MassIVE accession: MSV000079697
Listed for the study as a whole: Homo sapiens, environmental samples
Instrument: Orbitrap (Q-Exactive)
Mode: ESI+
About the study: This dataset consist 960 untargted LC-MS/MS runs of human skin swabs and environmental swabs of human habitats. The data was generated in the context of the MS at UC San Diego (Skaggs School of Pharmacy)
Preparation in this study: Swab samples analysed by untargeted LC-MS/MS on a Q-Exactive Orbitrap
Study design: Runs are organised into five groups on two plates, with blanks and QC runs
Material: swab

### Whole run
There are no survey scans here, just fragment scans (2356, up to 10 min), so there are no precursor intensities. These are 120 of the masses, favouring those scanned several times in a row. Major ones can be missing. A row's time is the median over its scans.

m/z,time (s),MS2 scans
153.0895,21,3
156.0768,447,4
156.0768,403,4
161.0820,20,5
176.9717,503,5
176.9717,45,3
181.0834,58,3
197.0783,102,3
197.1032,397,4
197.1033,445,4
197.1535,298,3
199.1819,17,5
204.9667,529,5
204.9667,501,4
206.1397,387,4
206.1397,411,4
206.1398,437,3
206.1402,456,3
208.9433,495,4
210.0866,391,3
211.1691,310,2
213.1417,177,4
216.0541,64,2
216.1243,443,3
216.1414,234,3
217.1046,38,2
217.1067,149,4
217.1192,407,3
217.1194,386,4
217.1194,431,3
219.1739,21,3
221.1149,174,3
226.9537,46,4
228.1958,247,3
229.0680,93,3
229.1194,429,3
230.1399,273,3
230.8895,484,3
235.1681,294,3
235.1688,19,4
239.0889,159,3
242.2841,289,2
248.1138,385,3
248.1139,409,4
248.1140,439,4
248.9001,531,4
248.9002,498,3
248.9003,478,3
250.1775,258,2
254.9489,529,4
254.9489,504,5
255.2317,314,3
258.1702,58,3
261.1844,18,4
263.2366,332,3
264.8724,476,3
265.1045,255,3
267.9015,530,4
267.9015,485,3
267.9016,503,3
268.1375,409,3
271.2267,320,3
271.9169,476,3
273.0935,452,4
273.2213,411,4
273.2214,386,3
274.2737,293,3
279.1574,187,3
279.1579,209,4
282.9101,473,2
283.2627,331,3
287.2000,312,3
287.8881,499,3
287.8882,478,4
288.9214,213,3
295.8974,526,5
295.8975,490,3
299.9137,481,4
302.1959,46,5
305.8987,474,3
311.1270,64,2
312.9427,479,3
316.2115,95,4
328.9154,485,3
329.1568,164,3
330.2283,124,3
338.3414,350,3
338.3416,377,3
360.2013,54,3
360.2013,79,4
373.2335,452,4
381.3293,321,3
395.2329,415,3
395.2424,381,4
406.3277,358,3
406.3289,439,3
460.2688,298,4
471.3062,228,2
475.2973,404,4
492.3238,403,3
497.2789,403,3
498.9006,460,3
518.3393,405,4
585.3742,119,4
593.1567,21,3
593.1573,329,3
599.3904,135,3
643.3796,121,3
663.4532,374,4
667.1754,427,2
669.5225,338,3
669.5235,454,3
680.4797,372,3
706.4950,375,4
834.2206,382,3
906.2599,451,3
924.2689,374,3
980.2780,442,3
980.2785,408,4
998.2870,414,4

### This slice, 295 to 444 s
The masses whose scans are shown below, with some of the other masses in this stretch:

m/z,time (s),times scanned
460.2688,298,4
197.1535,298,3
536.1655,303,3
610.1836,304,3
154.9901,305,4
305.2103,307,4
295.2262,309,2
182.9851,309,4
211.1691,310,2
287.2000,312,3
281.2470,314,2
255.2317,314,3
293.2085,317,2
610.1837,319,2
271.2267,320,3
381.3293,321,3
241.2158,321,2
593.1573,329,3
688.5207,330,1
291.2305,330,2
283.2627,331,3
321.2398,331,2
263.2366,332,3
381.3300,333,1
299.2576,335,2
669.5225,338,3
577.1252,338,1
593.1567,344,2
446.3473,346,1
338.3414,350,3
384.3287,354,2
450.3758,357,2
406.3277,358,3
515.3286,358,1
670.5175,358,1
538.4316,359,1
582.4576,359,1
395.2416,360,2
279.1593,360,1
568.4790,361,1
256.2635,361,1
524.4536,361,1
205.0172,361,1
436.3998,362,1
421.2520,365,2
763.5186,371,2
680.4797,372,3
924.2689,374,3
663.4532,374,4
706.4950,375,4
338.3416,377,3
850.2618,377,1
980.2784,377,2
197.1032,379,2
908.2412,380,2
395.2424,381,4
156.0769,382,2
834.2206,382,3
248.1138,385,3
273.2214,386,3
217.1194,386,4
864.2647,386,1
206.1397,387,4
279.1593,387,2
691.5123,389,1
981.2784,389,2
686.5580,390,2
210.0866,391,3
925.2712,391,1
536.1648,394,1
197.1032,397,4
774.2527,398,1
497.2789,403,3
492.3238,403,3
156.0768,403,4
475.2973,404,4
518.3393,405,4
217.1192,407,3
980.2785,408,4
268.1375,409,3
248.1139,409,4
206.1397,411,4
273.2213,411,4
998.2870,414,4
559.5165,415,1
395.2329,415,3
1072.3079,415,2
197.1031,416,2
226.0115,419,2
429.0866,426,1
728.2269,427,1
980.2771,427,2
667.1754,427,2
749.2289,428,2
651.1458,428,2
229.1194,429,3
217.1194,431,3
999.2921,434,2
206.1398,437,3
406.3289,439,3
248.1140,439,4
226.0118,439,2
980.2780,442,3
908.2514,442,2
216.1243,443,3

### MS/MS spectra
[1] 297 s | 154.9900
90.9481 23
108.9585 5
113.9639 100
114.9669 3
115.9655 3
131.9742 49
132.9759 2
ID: Reads as inorganic or metal-containing ion.

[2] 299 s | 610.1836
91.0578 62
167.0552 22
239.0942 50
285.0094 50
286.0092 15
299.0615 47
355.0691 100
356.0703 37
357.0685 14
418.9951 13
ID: Reads as siloxane background ion.

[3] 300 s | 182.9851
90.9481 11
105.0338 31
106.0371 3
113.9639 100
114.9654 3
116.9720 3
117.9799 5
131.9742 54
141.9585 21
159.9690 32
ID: Reads as inorganic or metal-containing ion.

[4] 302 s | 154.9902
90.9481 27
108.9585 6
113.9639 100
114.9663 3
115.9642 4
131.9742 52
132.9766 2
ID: Reads as inorganic or metal-containing ion.

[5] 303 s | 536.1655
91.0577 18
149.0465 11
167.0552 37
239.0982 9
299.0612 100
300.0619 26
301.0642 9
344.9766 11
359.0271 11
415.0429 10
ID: Reads as siloxane background ion.

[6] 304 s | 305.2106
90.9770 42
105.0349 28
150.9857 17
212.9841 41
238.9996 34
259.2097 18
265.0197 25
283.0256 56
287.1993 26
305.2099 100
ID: Ion formula probably C19H29O3+. Much of the strong signal is not assigned to this ion.

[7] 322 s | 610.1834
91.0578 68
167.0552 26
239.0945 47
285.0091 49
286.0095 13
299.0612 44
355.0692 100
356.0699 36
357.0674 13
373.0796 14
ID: Reads as siloxane background ion.

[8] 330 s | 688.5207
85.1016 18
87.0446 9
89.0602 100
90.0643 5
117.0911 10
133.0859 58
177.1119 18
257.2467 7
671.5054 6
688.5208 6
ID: Ion C34H74NO12+, likely [M+NH4]+ of C34H70O12; structure open.
Possible structures for C34H70O12 [M+NH4]+ (probability): 46% CCCCCCCCCCCCOCCOCCOCCOCCOCCOCCOCCOCCOCCOCCOCCO; 6% CCCCCCCCCCOCC(C)OCC(C)OCCOCCOCCOCCOCCOCCOCCOCCOCCO (in silico); 48% not listed
Peak formulas, by exact mass: 688.5208 C34H74NO12+ precursor; 177.1119 C8H17O4+; 133.0859 C6H13O3+; 117.0911 C6H13O2+; 89.0602 C4H9O2+; 87.0446 C4H7O2+; 85.1016 C6H13+

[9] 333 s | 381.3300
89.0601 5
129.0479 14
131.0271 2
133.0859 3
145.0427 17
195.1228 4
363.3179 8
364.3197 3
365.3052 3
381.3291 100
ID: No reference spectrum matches. No formula scored well. By mass alone: 133.0859 C6H13O3+, 89.0601 C4H9O2+. Possible markers: 133.0859 (polyethylene glycol unit), 89.0601 (polyethylene glycol unit).

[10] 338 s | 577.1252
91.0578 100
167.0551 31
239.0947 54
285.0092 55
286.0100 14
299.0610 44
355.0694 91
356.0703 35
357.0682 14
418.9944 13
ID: Reads as siloxane background ion.

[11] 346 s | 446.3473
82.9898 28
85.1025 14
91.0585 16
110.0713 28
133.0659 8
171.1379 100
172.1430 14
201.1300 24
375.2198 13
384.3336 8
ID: Ion formula probably C24H48NO6+.

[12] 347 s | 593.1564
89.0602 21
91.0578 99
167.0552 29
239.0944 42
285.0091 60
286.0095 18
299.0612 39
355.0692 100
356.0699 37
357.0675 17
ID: Reads as siloxane background ion.

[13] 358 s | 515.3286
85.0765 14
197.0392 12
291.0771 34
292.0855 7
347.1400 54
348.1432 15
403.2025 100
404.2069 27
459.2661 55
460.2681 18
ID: Ion C31H48O4P+, likely [M+H]+ of C31H47O4P; structure open.
Possible structures for C31H47O4P [M+H]+ (probability): 6% CC(=O)CP(=O)(Oc1ccc(C(C)(C)C)cc1C(C)(C)C)Oc1ccc(C(C)(C)C)cc1C(C)(C)C (in silico); 6% CC(C)(C)c1cc2c(c(C(C)(C)C)c1)OP(=O)(O)Oc1c(cc(C(C)(C)C)cc1C(C)(C)C)CCC2; 88% not listed
Peak formulas, by exact mass: 459.2661 C27H40O4P+ loss of C4H8; 403.2025 C23H32O4P+

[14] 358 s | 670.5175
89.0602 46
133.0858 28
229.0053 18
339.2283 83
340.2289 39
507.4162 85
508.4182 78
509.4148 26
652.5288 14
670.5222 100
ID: Ion formula probably C35H73O11+. The selected precursor is its M+1 isotope peak.

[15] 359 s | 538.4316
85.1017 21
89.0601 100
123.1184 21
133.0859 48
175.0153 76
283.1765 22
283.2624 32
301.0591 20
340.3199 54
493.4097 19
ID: Ion formula probably C28H60NO8+. A better scan would help confirm this.

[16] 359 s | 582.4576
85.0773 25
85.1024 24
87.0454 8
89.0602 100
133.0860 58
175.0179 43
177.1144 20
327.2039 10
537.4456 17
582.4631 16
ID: [M+NH4]+ of C30H60O9; a weak lead is CCCCCCCCCCCCCCCC(=O)OCCOCCOCCOCCOCCOCCOCCO or something close to it. Likely class: Fatty Acyls. A better scan would help confirm this.
Peak formulas, by exact mass: 582.4631 C30H64NO9+ precursor; 177.1144 C11H15NO+•; 133.0860 C6H13O3+; 89.0602 C4H9O2+

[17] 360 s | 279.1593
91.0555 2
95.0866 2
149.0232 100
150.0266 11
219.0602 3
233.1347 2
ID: [M+H]+ of C16H22O4; a weak lead is Dibutyl phthalate, CCCCOC(=O)c1ccccc1C(=O)OCCCC or something close to it. Likely class: Benzene and substituted derivatives.
Peak formulas, by exact mass: 149.0232 C8H5O3+

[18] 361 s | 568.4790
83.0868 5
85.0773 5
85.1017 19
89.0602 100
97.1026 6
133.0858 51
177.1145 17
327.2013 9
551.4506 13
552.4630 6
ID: [M+NH4]+ of C30H62O8; a weak lead is CCCCCCCCCCCCCCCCOCCOCCOCCOCCOCCOCCOCCO or something close to it. Likely class: Organooxygen compounds.
Peak formulas, by exact mass: 327.2013 C14H31O8+; 85.1017 C6H13+

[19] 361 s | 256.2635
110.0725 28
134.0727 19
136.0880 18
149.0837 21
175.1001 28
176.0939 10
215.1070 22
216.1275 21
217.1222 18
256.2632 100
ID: The ion is C16H34NO+. A better scan would help confirm this.

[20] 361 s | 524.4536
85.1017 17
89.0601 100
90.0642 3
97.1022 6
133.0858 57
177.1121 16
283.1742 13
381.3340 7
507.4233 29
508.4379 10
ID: [M+NH4]+ of C28H58O7; a weak lead is CCCCCCCCCCCCCCCCOCCOCCOCCOCCOCCOCCO or something close to it. Likely class: Organooxygen compounds.
Peak formulas, by exact mass: 97.1022 C7H13+; 85.1017 C6H13+

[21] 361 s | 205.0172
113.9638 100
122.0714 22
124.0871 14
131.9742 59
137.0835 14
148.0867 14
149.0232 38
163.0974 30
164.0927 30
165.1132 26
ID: Reads as iron adduct ion (FeC7H9N4+).

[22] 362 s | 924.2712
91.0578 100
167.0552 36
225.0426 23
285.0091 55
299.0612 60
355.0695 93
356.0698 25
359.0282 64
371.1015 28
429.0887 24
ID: Reads as siloxane background ion.

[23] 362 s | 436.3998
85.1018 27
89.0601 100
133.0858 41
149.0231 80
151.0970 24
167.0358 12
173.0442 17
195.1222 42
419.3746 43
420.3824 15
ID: Ion C24H54NO5+, likely [M+NH4]+ of C24H50O5; structure open.
Possible structures for C24H50O5 [M+NH4]+ (probability): 45% 2-[2-[2-(2-hexadecoxyethoxy)ethoxy]ethoxy]ethanol, CCCCCCCCCCCCCCCCOCCOCCOCCOCCO; 55% not listed
Peak formulas, by exact mass: 419.3746 C24H51O5+ loss of NH3; 195.1222 C8H19O5+; 151.0970 C6H15O4+; 85.1018 C6H13+

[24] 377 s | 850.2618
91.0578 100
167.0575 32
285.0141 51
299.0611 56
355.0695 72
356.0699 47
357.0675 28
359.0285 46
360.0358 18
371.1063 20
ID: Reads as siloxane background ion.

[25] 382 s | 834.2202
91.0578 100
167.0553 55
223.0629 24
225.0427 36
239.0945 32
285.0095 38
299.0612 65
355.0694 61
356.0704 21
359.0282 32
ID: Reads as siloxane background ion.

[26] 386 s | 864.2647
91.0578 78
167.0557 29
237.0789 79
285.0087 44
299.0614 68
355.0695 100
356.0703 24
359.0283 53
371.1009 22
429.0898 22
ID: Reads as siloxane background ion.

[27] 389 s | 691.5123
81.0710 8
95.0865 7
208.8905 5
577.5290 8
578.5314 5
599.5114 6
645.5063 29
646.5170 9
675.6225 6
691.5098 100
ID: Ion formula probably C39H72NaO8+.
Peak formulas, by exact mass: 691.5098 C39H72NaO8+ precursor; 645.5063 C38H70NaO6+ loss of CH2O2; 95.0865 C7H11+; 81.0710 C6H9+

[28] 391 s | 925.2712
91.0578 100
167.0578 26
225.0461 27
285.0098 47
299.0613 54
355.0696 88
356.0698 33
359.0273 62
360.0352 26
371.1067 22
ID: Reads as siloxane background ion.

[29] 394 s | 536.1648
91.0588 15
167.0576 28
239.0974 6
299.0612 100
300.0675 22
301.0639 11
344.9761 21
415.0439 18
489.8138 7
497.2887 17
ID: Reads as siloxane background ion.

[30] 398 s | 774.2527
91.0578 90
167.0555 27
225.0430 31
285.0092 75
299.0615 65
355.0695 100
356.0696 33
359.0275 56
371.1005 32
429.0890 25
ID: Reads as siloxane background ion.

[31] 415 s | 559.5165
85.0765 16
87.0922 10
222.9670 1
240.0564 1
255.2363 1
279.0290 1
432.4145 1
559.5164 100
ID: [M+Na]+ of C34H68N2O2; a weak lead is N-[2-(hexadecanoylamino)ethyl]hexadecanamide, CCCCCCCCCCCCCCCC(=O)NCCNC(=O)CCCCCCCCCCCCCCC or something close to it. Likely class: Fatty Acyls. Another ion of the same compound would help confirm this.
Peak formulas, by exact mass: 559.5164 C34H68N2NaO2+ precursor; 87.0922 C4H11N2+; 85.0765 C4H9N2+

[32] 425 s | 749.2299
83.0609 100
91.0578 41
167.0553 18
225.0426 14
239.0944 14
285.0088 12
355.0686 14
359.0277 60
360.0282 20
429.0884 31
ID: Reads as siloxane background ion.

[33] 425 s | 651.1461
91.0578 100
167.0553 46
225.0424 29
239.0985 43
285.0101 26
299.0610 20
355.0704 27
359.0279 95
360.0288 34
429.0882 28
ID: Reads as siloxane background ion.

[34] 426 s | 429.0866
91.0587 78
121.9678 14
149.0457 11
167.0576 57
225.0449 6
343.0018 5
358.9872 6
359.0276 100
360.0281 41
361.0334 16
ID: Reads as siloxane background ion.

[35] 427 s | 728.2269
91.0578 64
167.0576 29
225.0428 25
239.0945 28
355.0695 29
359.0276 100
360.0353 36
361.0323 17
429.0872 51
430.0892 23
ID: Reads as siloxane background ion.

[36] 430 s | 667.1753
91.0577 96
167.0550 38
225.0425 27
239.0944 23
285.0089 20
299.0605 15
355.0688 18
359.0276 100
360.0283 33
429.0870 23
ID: Reads as siloxane background ion.

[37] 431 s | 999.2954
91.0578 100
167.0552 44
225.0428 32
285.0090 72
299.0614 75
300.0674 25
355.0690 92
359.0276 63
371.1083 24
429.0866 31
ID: Reads as siloxane background ion.

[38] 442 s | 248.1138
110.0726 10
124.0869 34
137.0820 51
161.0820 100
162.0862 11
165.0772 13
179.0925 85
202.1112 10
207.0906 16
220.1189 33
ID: Formula C11H13N5O2 ([M+H]+), rings plus double bonds: 8. No structure assigned.
Peak formulas, by exact mass: 220.1189 C10H14N5O+ loss of CO; 179.0925 C8H11N4O+ loss of C3H3NO; 165.0772 C7H9N4O+ loss of C4H5NO; 161.0820 C8H9N4+ loss of C3H5NO2; 137.0820 C6H9N4+; 124.0869 C6H10N3+

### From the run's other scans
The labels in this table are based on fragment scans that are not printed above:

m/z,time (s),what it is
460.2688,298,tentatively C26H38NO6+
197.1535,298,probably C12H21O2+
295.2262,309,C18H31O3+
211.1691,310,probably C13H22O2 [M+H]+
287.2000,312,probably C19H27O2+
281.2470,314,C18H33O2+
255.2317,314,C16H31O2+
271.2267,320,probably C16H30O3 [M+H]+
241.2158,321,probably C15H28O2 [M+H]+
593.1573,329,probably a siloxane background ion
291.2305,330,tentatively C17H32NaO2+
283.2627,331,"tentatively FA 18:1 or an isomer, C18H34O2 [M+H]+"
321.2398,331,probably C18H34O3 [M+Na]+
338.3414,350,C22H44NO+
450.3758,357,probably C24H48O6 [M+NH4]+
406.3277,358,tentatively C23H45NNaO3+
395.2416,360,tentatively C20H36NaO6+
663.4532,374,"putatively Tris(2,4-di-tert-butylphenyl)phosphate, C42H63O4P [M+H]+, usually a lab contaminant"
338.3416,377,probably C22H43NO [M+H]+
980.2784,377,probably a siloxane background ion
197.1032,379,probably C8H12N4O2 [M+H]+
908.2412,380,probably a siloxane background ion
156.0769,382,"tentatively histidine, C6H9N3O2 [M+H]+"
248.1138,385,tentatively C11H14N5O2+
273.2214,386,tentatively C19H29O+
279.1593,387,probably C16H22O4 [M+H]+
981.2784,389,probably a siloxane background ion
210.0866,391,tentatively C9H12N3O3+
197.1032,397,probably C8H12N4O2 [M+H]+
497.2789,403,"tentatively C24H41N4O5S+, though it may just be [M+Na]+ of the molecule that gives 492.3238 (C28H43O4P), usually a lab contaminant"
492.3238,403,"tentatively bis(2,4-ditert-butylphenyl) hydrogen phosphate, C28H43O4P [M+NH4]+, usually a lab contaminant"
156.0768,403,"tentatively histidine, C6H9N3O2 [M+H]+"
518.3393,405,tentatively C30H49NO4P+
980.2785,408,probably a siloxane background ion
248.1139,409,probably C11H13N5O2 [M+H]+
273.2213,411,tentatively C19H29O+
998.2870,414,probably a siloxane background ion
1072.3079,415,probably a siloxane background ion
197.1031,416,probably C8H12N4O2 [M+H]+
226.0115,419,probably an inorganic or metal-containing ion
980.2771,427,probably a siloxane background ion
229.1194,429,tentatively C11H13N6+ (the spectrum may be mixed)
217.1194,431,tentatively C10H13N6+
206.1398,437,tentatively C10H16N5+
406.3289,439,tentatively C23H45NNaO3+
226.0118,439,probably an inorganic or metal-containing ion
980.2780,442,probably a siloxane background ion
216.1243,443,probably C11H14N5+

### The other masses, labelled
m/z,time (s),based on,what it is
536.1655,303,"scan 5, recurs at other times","probably a siloxane background ion (perhaps background, or a peak's tail)"
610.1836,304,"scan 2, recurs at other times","probably a siloxane background ion (perhaps background, or a peak's tail)"
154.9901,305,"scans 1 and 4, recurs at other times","probably an inorganic or metal-containing ion (perhaps background, or a peak's tail)"
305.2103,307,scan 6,tentatively C19H29O3+ (the spectrum may be mixed)
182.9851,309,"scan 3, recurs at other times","probably an inorganic or metal-containing ion (perhaps background, or a peak's tail)"
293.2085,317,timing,probably [M+Na]+ of the molecule that gives 271.2267 (C16H30O3)
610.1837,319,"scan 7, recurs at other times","probably a siloxane background ion (perhaps background, or a peak's tail)"
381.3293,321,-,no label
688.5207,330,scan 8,"probably C34H70O12 [M+NH4]+, in a PEG-type series, so probably a contaminant"
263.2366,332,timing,probably [M+H-2H2O]+ of the molecule that gives 321.2398 (C18H34O3)
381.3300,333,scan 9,no label
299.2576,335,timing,probably [M+H]+ of the molecule that gives 321.2398 (C18H34O3)
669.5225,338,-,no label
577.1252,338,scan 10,probably a siloxane background ion
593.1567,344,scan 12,probably a siloxane background ion
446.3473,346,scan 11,tentatively C24H48NO6+
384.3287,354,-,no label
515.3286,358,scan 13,probably C31H47O4P [M+H]+
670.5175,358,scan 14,perhaps an isotope peak of C35H73O11+
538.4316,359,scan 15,tentatively C28H60NO8+
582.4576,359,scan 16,"tentatively CCCCCCCCCCCCCCCC(=O)OCCOCCOCCOCCOCCOCCOCCO or an isomer, C30H60O9 [M+NH4]+, usually a lab contaminant"
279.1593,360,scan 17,"tentatively Dibutyl phthalate or an isomer, C16H22O4 [M+H]+, usually a lab contaminant"
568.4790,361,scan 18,"tentatively CCCCCCCCCCCCCCCCOCCOCCOCCOCCOCCOCCOCCO or an isomer, C30H62O8 [M+NH4]+, usually a lab contaminant"
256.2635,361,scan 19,probably C16H34NO+
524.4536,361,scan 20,"tentatively CCCCCCCCCCCCCCCCOCCOCCOCCOCCOCCOCCO or an isomer, C28H58O7 [M+NH4]+, usually a lab contaminant"
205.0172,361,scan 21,probably an iron adduct ion
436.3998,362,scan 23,probably C24H50O5 [M+NH4]+
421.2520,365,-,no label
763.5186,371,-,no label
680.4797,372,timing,"probably [M+NH4]+ of the molecule that gives 663.4532 (putatively Tris(2,4-di-tert-butylphenyl)phosphate), usually a lab contaminant"
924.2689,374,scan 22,probably a siloxane background ion
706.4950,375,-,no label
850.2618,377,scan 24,probably a siloxane background ion
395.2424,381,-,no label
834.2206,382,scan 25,probably a siloxane background ion
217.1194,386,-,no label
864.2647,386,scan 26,probably a siloxane background ion
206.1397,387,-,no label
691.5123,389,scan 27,tentatively C39H72NaO8+
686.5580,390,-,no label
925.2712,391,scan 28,probably a siloxane background ion
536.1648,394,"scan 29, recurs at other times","probably a siloxane background ion (perhaps background, or a peak's tail)"
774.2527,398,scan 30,probably a siloxane background ion
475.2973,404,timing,"probably [M+H]+ of the molecule that gives 492.3238 (C28H43O4P), usually a lab contaminant"
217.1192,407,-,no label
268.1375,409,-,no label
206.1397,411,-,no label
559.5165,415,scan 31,"tentatively N-[2-(hexadecanoylamino)ethyl]hexadecanamide or an isomer, C34H68N2O2 [M+Na]+, usually a lab contaminant"
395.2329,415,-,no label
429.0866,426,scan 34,probably a siloxane background ion
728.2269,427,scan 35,probably a siloxane background ion
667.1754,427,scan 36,probably a siloxane background ion
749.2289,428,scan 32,probably a siloxane background ion
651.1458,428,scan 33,probably a siloxane background ion
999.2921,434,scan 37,probably a siloxane background ion
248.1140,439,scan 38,probably C11H13N5O2 [M+H]+
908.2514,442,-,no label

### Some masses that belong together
- At 320 s, 2 masses probably come from one molecule, C16H30O3: 271.2267 [M+H]+ and 293.2085 [M+Na]+.
- At 331 s, 3 masses probably come from one molecule, C18H34O3: 321.2398 [M+Na]+, 299.2576 [M+H]+ and 263.2366 [M+H-2H2O]+.
- At 374 s, 2 masses probably come from one molecule, putatively Tris(2,4-di-tert-butylphenyl)phosphate (C42H63O4P), usually a lab contaminant: 663.4532 [M+H]+ and 680.4797 [M+NH4]+.
- At 403 s, 2 masses probably come from one molecule, tentatively bis(2,4-ditert-butylphenyl) hydrogen phosphate (C28H43O4P), usually a lab contaminant: 492.3238 [M+NH4]+ and 475.2973 [M+H]+.